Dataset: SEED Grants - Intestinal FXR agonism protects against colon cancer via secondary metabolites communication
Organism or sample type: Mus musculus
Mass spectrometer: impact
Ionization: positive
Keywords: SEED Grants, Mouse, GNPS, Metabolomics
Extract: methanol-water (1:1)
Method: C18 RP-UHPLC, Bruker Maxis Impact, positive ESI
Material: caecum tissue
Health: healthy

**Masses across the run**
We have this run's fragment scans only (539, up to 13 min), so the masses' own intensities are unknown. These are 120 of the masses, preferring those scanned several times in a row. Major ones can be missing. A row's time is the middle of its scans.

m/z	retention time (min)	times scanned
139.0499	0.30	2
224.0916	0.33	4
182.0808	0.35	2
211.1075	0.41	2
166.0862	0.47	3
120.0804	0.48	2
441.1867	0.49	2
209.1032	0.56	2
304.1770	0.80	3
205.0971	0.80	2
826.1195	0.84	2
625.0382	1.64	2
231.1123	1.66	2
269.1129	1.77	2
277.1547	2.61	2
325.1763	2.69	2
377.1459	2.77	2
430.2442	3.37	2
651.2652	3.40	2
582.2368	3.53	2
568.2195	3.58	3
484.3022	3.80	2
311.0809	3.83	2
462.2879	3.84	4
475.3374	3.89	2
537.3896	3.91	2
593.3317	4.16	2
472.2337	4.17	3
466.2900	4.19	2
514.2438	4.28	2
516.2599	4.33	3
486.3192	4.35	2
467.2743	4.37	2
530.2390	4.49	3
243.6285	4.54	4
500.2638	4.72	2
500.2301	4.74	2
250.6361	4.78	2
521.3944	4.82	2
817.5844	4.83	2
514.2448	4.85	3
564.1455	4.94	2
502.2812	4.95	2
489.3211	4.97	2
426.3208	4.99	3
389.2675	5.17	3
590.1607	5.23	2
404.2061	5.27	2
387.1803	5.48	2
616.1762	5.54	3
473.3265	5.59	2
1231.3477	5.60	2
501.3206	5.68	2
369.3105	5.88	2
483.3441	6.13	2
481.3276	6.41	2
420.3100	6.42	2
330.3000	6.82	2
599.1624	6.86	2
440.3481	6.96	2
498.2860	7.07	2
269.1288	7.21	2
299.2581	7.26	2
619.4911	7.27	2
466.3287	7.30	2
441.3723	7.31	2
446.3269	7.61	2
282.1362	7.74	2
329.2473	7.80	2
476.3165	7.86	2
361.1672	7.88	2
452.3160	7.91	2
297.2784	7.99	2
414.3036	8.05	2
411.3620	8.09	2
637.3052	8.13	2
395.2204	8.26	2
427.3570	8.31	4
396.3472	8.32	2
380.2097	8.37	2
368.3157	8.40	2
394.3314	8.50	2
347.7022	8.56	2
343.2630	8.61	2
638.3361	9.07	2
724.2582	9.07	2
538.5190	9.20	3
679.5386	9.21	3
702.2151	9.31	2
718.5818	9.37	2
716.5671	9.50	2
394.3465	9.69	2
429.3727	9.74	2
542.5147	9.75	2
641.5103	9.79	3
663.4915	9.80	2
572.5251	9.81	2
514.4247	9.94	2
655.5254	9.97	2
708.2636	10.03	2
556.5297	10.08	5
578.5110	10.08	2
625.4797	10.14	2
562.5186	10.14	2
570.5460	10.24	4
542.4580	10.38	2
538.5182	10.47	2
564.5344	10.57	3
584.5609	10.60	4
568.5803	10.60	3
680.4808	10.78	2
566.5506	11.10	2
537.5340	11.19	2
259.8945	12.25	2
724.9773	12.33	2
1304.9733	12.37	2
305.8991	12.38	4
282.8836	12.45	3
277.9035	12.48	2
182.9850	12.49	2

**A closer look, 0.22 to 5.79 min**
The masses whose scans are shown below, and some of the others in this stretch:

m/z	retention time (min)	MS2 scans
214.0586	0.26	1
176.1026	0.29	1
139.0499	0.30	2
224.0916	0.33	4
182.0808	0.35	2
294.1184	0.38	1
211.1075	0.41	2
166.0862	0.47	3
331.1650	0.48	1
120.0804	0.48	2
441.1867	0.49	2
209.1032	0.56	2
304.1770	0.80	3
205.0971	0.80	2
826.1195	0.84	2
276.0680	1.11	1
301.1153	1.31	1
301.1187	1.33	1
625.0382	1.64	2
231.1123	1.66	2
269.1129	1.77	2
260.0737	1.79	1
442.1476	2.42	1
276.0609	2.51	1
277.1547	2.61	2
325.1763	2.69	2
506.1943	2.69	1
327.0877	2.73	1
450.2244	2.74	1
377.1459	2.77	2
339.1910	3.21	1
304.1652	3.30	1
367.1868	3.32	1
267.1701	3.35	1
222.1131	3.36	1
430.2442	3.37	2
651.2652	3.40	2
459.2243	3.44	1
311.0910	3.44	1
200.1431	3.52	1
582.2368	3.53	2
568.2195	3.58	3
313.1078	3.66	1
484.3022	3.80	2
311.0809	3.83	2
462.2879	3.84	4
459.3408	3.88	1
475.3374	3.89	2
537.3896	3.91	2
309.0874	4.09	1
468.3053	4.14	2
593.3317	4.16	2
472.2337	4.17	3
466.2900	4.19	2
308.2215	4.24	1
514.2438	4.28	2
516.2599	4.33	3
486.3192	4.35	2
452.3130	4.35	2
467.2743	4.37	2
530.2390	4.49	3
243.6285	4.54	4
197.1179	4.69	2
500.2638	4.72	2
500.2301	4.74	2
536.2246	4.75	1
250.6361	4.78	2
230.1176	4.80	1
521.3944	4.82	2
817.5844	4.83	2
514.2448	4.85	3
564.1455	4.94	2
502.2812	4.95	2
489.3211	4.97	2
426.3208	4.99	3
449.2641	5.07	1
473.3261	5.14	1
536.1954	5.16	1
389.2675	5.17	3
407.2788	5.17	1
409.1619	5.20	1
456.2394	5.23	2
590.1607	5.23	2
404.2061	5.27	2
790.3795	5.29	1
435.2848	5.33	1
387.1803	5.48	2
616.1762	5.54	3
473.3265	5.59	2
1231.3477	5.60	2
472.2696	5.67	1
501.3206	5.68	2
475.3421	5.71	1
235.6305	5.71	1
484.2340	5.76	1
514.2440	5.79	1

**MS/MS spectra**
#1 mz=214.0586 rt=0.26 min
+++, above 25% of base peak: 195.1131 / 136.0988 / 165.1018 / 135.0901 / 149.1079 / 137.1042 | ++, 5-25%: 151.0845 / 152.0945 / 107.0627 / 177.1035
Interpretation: No formula scored well. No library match.

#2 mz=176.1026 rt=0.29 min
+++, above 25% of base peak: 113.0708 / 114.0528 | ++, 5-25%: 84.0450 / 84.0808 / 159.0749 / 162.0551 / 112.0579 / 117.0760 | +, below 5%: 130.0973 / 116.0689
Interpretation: Likely Citrulline, NC(=O)NCCCC(N)C(=O)O (C6H13N3O3, [M+H]+). Estimated probability 0.75. Class: Carboxylic acids and derivatives. This scan alone may not settle the call.
Assigned peaks: 84.0450 = C4H6NO+ loss of C2H8N2O2; 84.0808 = C5H10N+ loss of CH4N2O3; 113.0708 = C5H9N2O+ loss of CH5NO2; 130.0973 = C5H12N3O+ loss of CH2O2
Ranked candidates for C6H13N3O3 [M+H]+: Citrulline, NC(=O)NCCCC(N)C(=O)O: 0.75; not listed: 0.25

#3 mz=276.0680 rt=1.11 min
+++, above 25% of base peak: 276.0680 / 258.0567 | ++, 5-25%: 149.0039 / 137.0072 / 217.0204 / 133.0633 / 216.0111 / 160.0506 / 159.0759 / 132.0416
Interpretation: Tentative composition C14H14NO3S+. This scan alone may not settle the call.

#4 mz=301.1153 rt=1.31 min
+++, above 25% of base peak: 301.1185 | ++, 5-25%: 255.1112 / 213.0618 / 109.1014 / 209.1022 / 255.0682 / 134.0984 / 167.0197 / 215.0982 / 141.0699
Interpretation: By mass alone: 141.0699 C11H9+, 109.1014 C8H13+. No formula scored well. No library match.

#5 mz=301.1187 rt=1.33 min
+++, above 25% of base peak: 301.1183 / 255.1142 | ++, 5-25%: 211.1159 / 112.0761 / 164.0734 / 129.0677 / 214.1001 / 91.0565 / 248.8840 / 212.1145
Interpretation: Tentative composition C16H17N2O4+. This scan alone may not settle the call.

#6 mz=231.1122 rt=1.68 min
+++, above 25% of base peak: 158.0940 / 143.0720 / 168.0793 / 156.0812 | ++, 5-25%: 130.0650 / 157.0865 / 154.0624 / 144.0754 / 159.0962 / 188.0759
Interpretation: Composition C13H15N2O2+; not identified further. This scan alone may not settle the call.

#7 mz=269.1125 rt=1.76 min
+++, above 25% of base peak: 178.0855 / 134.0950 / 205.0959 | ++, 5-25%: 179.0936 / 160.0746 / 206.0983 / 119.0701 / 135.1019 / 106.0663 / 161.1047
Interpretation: C12H17N2O5+; most likely C12H16N2O5 as [M+H]+. No structure assigned. Estimated probability 0.89. Class: Carboxylic acids and derivatives.
Assigned peaks: 119.0701 = C5H11O3+; 160.0746 = C10H10NO+; 178.0855 = C10H12NO2+ loss of C2H5NO3; 179.0936 = C10H13NO2+•; 205.0959 = C11H13N2O2+ loss of CH2O2 + H2O
Ranked candidates for C12H16N2O5 [M+H]+: NC(CCCCn1c(C=O)ccc1C(=O)O)C(=O)O (in silico): 0.19; not listed: 0.81

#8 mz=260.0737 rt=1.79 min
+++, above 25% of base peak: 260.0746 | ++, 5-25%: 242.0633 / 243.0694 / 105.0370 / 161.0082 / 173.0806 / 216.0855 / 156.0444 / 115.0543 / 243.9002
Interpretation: Composition C14H14NO2S+; not identified further. This scan alone may not settle the call.

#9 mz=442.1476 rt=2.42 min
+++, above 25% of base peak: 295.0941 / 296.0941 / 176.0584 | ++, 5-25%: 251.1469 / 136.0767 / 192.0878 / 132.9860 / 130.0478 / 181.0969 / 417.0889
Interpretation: Tentatively folic acid, Nc1nc(=O)c2nc(CNc3ccc(C(=O)NC(CCC(=O)O)C(=O)O)cc3)cnc2[nH]1 (C19H19N7O6, [M+H]+). Estimated probability 0.58. Class: Carboxylic acids and derivatives.
Assigned peaks: 176.0584 = C9H8N2O2+•; 181.0969 = C9H13N2O2+; 192.0878 = C8H10N5O+; 295.0941 = C14H11N6O2+
Ranked candidates for C19H19N7O6 [M+H]+: folic acid, Nc1nc(=O)c2nc(CNc3ccc(C(=O)NC(CCC(=O)O)C(=O)O)cc3)cnc2[nH]1: 0.58; not listed: 0.42

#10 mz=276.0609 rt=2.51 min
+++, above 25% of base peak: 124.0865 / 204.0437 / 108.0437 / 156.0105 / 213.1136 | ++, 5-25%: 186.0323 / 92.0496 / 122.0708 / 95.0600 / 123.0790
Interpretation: Tentative composition C12H10N3O5+. This scan alone may not settle the call.

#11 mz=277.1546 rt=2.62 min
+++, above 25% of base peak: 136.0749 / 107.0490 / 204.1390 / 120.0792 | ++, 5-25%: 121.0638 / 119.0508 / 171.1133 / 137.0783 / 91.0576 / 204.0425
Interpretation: Tentatively Cyclo(Tyr-Leu), CC(C)CC1NC(=O)C(Cc2ccc(O)cc2)NC1=O or a related isomer (C15H20N2O3, [M+H]+). Estimated probability 0.62. Class: Carboxylic acids and derivatives. This scan alone may not settle the call.
Assigned peaks: 107.0490 = C7H7O+; 121.0638 = C8H9O+; 136.0749 = C8H10NO+; 171.1133 = C8H15N2O2+
Ranked candidates for C15H20N2O3 [M+H]+: Cyclo(Tyr-Leu), CC(C)CC1NC(=O)C(Cc2ccc(O)cc2)NC1=O: 0.45; CCC(C)C1NC(=O)C(Cc2ccc(O)cc2)NC1=O: 0.08; not listed: 0.47

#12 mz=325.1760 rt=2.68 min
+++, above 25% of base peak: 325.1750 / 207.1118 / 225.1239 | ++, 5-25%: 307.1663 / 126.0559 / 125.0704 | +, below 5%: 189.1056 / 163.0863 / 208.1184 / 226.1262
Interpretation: C16H25N2O5+; most likely C16H24N2O5 as [M+H]+. No structure assigned. This scan alone may not settle the call. Estimated probability 0.74.
Assigned peaks: 125.0704 = C6H9N2O+; 163.0863 = C9H11N2O+; 207.1118 = C11H15N2O2+; 208.1184 = C8H18NO5+; 225.1239 = C11H17N2O3+; 325.1750 = C16H25N2O5+ precursor

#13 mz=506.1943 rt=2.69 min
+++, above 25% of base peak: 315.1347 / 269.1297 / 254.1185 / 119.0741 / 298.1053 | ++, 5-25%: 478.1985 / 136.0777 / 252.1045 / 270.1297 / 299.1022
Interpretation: C27H28N3O7+; most likely C27H27N3O7 as [M+H]+. No structure assigned.

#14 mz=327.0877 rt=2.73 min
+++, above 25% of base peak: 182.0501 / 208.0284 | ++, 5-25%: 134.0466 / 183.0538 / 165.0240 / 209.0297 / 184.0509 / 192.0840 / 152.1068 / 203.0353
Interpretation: C11H15N6O4S+; most likely C11H14N6O4S as [M+H]+. No structure assigned. Estimated probability 0.72.
Assigned peaks: 134.0466 = C5H4N5+; 165.0240 = C8H7NOS+•; 182.0501 = C6H8N5S+; 208.0284 = C7H6N5OS+
Ranked candidates for C11H14N6O4S [M+H]+: CSc1nc(NC(=O)NC(C(=O)O)C(C)O)c2[nH]cnc2n1: 0.50; not listed: 0.50

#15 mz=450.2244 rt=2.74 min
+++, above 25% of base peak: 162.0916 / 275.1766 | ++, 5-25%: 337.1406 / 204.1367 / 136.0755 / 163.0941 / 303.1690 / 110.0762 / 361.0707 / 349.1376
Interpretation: By mass alone: 136.0755 C8H10NO+. No formula scored well. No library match.

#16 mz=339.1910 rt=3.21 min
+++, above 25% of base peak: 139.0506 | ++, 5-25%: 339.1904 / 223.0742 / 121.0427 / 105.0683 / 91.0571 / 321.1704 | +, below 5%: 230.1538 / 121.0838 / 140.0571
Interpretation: By mass alone: 139.0506 C6H7N2O2+. Tentative formulas, best first: C17H27N2O5+ 0.13. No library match.

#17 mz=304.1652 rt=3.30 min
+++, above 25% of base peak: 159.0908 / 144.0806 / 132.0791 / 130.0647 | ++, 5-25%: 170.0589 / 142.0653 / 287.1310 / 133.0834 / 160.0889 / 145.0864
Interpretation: C16H22N3O3+; most likely C16H21N3O3 as [M+H]+. No structure assigned. This scan alone may not settle the call. Estimated probability 0.71.
Assigned peaks: 130.0647 = C9H8N+; 142.0653 = C10H8N+; 144.0806 = C10H10N+; 159.0908 = C10H11N2+; 170.0589 = C11H8NO+
Ranked candidates for C16H21N3O3 [M+H]+: tryptophylvaline, CC(C)C(NC(=O)C(N)Cc1c[nH]c2ccccc12)C(=O)O: 0.27; COC(=O)C(C)(C)NC(=O)C(N)Cc1c[nH]c2ccccc12 (in silico): 0.03; Val-trp, CC(C)C(N)C(=O)NC(Cc1c[nH]c2ccccc12)C(=O)O: 0.03; not listed: 0.67

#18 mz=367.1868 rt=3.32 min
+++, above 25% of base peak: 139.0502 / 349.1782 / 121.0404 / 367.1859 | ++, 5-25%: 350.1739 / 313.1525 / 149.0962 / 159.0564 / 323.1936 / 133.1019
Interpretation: By mass alone: 149.0962 C10H13O+, 139.0502 C6H7N2O2+. No formula scored well. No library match.

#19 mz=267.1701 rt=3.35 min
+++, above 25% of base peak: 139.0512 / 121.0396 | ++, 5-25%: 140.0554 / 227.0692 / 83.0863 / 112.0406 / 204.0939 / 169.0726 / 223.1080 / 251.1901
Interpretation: C14H23N2O3+; most likely C14H22N2O3 as [M+H]+. No structure assigned.

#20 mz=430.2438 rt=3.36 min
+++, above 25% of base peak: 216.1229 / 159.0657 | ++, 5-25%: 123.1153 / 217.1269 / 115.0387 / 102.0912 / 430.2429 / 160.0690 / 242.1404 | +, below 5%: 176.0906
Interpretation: Tentatively COC(=O)CCC(=O)OCCN1C(C)(C)CC(OC(=O)CCC(=O)OC)CC1(C)C (C21H35NO8, [M+H]+). Estimated probability 0.62. Class: Carboxylic acids and derivatives. This scan alone may not settle the call.
Assigned peaks: 102.0912 = C5H12NO+; 115.0387 = C5H7O3+; 159.0657 = C7H11O4+; 176.0906 = C7H14NO4+; 216.1229 = C10H18NO4+; 430.2429 = C21H36NO8+ precursor
Ranked candidates for C21H35NO8 [M+H]+: COC(=O)CCC(=O)OCCN1C(C)(C)CC(OC(=O)CCC(=O)OC)CC1(C)C: 0.62; not listed: 0.38

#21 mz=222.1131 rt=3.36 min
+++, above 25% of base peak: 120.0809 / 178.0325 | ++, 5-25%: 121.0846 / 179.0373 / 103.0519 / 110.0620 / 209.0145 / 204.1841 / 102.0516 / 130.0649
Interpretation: C12H16NO3+; most likely C12H15NO3 as [M+H]+. No structure assigned. This scan alone may not settle the call. Estimated probability 0.83.
Assigned peaks: 120.0809 = C8H10N+; 130.0649 = C9H8N+ loss of C3H8O3
Ranked candidates for C12H15NO3 [M+H]+: 3-phenyl-2-(propanoylamino)propanoic acid, CCC(=O)NC(Cc1ccccc1)C(=O)O: 0.19; not listed: 0.81

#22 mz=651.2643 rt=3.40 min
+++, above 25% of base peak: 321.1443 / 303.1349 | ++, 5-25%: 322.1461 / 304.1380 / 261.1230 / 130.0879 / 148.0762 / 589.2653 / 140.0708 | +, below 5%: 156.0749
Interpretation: Tentative composition C33H39N4O10+. Estimated probability 0.64.
Assigned peaks: 140.0708 = C7H10NO2+; 148.0762 = C9H10NO+; 261.1230 = C14H17N2O3+; 321.1443 = C16H21N2O5+; 589.2653 = C32H37N4O7+ loss of CH2O3

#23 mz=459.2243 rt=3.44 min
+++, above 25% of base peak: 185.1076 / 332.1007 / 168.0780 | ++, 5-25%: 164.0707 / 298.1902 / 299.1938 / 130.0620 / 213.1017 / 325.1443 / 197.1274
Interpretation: No formula scored well. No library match.

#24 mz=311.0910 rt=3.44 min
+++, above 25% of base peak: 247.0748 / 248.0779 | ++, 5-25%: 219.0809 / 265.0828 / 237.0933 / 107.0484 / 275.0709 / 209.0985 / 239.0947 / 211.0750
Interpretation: C18H15O5+; most likely C18H14O5 as [M+H]+. No structure assigned. Estimated probability 0.70.
Assigned peaks: 107.0484 = C7H7O+; 211.0750 = C14H11O2+; 219.0809 = C16H11O+ loss of C2H4O4; 247.0748 = C17H11O2+ loss of CH2O2 + H2O

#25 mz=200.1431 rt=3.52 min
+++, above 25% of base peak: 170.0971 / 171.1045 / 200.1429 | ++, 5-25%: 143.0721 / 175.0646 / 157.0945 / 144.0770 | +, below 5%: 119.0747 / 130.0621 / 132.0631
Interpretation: Tentative composition C14H18N+. Estimated probability 0.53.
Assigned peaks: 143.0721 = C10H9N+•; 170.0971 = C12H12N+ loss of C2H6; 171.1045 = C12H13N+•; 200.1429 = C14H18N+ precursor
Ranked candidates for C14H17N [M+H]+: 6-butan-2-yl-2-methylquinoline, CCC(C)c1ccc2nc(C)ccc2c1: 0.13; 2-butan-2-yl-4-methylquinoline, CCC(C)c1cc(C)c2ccccc2n1: 0.07; not listed: 0.80

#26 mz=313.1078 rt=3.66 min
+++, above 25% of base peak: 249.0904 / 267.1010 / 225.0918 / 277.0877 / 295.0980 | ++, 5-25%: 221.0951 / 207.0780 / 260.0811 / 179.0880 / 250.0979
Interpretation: Tentative composition C18H17O5+. This scan alone may not settle the call. Estimated probability 0.86.
Assigned peaks: 221.0951 = C16H13O+ loss of C2H4O4; 249.0904 = C17H13O2+ loss of CH2O2 + H2O; 250.0979 = C17H14O2+•; 267.1010 = C17H15O3+ loss of CH2O2

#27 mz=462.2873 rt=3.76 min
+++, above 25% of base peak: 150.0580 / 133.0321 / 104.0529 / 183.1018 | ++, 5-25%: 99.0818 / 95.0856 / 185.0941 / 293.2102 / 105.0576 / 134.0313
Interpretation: Tentative composition C23H44NO6S+. This scan alone may not settle the call. Estimated probability 0.76.
Assigned peaks: 95.0856 = C7H11+; 104.0529 = C4H10NS+; 133.0321 = C5H9O2S+; 150.0580 = C5H12NO2S+; 183.1018 = C10H15O3+; 293.2102 = C18H29O3+

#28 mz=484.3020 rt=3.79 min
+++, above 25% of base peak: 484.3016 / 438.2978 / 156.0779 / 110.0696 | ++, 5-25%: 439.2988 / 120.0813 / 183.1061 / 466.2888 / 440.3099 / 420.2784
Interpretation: No formula scored well. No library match.

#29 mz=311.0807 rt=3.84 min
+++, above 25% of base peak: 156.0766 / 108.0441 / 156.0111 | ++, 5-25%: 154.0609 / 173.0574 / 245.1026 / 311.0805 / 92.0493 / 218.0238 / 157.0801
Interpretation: Likely Sulfadimethoxine, COc1cc(NS(=O)(=O)c2ccc(N)cc2)nc(OC)n1 (C12H14N4O4S, [M+H]+). Estimated probability 0.78.
Assigned peaks: 92.0493 = C6H6N+; 108.0441 = C6H6NO+; 154.0609 = C6H8N3O2+; 156.0111 = C6H6NO2S+; 156.0766 = C6H10N3O2+; 173.0574 = C9H7N3O+•; 245.1026 = C12H13N4O2+ loss of H2O2S; 311.0805 = C12H15N4O4S+ precursor
Ranked candidates for C12H14N4O4S [M+H]+: Sulfadimethoxine, COc1cc(NS(=O)(=O)c2ccc(N)cc2)nc(OC)n1: 0.78; sulphamoprine, COc1cc(OC)nc(NS(=O)(=O)c2ccc(N)cc2)n1: 0.09; Sulfadoxine, COc1ncnc(NS(=O)(=O)c2ccc(N)cc2)c1OC: 0.05; not listed: 0.08

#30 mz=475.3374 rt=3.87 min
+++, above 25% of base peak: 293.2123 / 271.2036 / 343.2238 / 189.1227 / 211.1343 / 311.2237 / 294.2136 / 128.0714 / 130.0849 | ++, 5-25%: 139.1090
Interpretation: No formula scored well. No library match.

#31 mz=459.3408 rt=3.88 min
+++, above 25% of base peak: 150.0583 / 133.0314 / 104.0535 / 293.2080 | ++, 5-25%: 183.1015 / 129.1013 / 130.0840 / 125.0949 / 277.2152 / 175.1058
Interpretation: Tentative composition C24H47N2O6+. This scan alone may not settle the call. Much of the strong signal is not assigned to this ion.

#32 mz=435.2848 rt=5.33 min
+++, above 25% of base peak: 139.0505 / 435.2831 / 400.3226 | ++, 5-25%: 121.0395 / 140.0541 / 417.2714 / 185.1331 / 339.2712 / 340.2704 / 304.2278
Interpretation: Tentative composition C24H39N2O5+. Estimated probability 0.80.
Assigned peaks: 121.0395 = C6H5N2O+; 139.0505 = C6H7N2O2+; 185.1331 = C14H17+; 304.2278 = C19H30NO2+; 435.2831 = C24H39N2O5+ precursor

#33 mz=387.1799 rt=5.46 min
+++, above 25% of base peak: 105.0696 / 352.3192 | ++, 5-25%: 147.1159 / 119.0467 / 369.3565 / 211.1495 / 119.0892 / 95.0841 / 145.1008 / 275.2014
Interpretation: Tentatively Cc1ccc(C2OC3COC(c4ccc(C)cc4)OC3C(C(O)CO)O2)cc1 (C22H26O6, [M+H]+).

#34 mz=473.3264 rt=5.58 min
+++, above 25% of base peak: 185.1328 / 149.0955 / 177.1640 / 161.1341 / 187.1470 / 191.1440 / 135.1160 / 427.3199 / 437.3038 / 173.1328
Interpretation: C29H45O5+; most likely C29H44O5 as [M+H]+. No structure assigned. Estimated probability 0.87.
Assigned peaks: 135.1160 = C10H15+; 149.0955 = C10H13O+; 173.1328 = C13H17+; 177.1640 = C13H21+; 185.1328 = C14H17+; 187.1470 = C14H19+; 427.3199 = C28H43O3+ loss of CH2O2; 437.3038 = C29H41O3+ loss of 2 H2O

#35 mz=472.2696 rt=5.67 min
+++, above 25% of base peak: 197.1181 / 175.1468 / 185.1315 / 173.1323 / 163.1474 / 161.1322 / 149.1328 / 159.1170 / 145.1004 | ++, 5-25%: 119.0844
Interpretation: Tentative composition C27H38NO6+. This scan alone may not settle the call. Estimated probability 0.77.
Assigned peaks: 119.0844 = C9H11+; 145.1004 = C11H13+; 149.1328 = C11H17+; 159.1170 = C12H15+; 161.1322 = C12H17+; 163.1474 = C12H19+; 173.1323 = C13H17+; 185.1315 = C14H17+
Ranked candidates for C27H34O6 [M+NH4]+: C=C1CCC2C(C)(CO)C(O)CCC2(C)C1CC=C1C(=O)OCC1OC(=O)c1ccccc1: 0.17; not listed: 0.83

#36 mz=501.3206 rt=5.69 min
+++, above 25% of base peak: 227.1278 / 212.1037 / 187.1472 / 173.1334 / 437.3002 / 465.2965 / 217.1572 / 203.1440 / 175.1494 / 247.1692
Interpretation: Composition C30H45O6+; not identified further.

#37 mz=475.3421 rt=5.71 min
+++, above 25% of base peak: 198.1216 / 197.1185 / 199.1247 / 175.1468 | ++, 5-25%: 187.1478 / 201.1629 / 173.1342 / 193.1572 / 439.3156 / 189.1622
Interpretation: C29H47O5+; most likely C29H46O5 as [M+H]+. No structure assigned.

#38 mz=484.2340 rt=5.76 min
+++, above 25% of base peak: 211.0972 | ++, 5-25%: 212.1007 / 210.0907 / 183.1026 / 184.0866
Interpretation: Tentatively CN(C(=O)Oc1cccc(-c2ccc(N3CCOCC3)cc2)c1)C1(c2ccnc(C#N)n2)CCCC1 or a related isomer (C28H29N5O3, [M+H]+). Estimated probability 0.51.
Assigned peaks: 184.0866 = C11H10N3+; 210.0907 = C14H12NO+; 211.0972 = C12H11N4+

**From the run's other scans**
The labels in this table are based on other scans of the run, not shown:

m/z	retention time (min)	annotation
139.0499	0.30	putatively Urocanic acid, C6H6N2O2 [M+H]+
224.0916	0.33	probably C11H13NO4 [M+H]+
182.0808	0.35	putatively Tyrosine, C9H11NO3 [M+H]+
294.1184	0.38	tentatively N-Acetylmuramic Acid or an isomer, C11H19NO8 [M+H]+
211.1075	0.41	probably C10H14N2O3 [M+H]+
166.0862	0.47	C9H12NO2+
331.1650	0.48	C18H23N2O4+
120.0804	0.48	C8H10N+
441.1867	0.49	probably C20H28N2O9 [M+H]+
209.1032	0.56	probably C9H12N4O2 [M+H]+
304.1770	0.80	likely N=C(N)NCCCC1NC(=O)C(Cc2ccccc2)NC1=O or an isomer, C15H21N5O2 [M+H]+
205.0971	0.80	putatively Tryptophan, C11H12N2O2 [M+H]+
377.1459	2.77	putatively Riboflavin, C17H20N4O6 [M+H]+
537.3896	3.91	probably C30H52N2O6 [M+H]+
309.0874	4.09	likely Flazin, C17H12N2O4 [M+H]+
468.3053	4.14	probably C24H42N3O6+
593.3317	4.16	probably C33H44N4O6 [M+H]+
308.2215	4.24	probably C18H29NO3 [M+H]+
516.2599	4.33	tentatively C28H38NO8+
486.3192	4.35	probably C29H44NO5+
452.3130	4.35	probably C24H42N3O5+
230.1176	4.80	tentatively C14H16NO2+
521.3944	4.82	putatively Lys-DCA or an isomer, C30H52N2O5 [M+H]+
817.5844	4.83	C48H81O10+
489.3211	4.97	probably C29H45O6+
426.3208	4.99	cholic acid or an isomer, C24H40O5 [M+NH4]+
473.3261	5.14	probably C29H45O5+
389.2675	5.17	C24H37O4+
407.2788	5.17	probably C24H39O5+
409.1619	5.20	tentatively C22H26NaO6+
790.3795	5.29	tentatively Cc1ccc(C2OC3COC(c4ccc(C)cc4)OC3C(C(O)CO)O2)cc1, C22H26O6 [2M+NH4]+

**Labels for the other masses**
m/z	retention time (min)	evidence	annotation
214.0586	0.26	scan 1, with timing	probably [M+K]+ of the molecule that gives 176.1026 (likely Citrulline)
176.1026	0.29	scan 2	likely Citrulline, C6H13N3O3 [M+H]+
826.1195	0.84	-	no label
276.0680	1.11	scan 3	tentatively C14H14NO3S+
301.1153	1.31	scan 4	no label
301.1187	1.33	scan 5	tentatively C16H17N2O4+
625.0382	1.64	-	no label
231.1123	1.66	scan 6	probably C13H15N2O2+
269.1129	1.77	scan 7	probably C12H16N2O5 [M+H]+
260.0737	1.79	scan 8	probably C14H14NO2S+
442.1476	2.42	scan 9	tentatively folic acid, C19H19N7O6 [M+H]+
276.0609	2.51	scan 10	tentatively C12H10N3O5+
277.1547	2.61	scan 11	tentatively Cyclo(Tyr-Leu) or an isomer, C15H20N2O3 [M+H]+
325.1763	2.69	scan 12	probably C16H24N2O5 [M+H]+
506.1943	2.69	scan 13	probably C27H27N3O7 [M+H]+
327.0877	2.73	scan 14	probably C11H14N6O4S [M+H]+
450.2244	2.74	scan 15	no label
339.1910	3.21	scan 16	no label
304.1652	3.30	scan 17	probably C16H21N3O3 [M+H]+
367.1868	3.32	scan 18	no label
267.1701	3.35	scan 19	probably C14H22N2O3 [M+H]+
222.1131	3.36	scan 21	probably C12H15NO3 [M+H]+
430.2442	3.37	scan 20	tentatively COC(=O)CCC(=O)OCCN1C(C)(C)CC(OC(=O)CCC(=O)OC)CC1(C)C, C21H35NO8 [M+H]+, usually a lab contaminant
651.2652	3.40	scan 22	tentatively C33H39N4O10+
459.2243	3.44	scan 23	no label
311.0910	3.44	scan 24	probably C18H14O5 [M+H]+
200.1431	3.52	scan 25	tentatively C14H18N+
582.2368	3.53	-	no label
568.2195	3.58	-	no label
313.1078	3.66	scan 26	tentatively C18H17O5+
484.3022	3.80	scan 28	no label
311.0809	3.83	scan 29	likely Sulfadimethoxine, C12H14N4O4S [M+H]+, often an added standard
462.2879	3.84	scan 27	tentatively C23H44NO6S+
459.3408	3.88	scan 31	tentatively C24H47N2O6+ (the spectrum may be mixed)
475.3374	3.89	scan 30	no label
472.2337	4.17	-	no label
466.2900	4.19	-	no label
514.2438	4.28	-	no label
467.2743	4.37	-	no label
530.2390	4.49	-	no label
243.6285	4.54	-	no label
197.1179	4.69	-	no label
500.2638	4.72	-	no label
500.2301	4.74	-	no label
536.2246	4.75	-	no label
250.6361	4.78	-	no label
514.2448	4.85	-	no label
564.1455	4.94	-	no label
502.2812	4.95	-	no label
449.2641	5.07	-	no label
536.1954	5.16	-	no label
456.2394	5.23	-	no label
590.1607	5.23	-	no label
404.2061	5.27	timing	probably [M+NH4]+ of the molecule that gives 790.3795 (C22H26O6)
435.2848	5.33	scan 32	tentatively C24H39N2O5+
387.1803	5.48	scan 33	tentatively Cc1ccc(C2OC3COC(c4ccc(C)cc4)OC3C(C(O)CO)O2)cc1, C22H26O6 [M+H]+
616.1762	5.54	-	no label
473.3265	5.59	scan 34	probably C29H44O5 [M+H]+
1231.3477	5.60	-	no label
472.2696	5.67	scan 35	tentatively C27H38NO6+
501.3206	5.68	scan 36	probably C30H45O6+
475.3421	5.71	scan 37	probably C29H46O5 [M+H]+
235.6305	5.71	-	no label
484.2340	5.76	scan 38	tentatively CN(C(=O)Oc1cccc(-c2ccc(N3CCOCC3)cc2)c1)C1(c2ccnc(C#N)n2)CCCC1 or an isomer, C28H29N5O3 [M+H]+
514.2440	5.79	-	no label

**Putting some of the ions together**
- At 0.29 min, 2 masses probably come from one molecule, likely Citrulline (C6H13N3O3): 176.1026 [M+H]+ and 214.0586 [M+K]+.
- At 5.29 min, 2 masses probably come from one molecule, tentatively Cc1ccc(C2OC3COC(c4ccc(C)cc4)OC3C(C(O)CO)O2)cc1 (C22H26O6): 790.3795 [2M+NH4]+ and 404.2061 [M+NH4]+.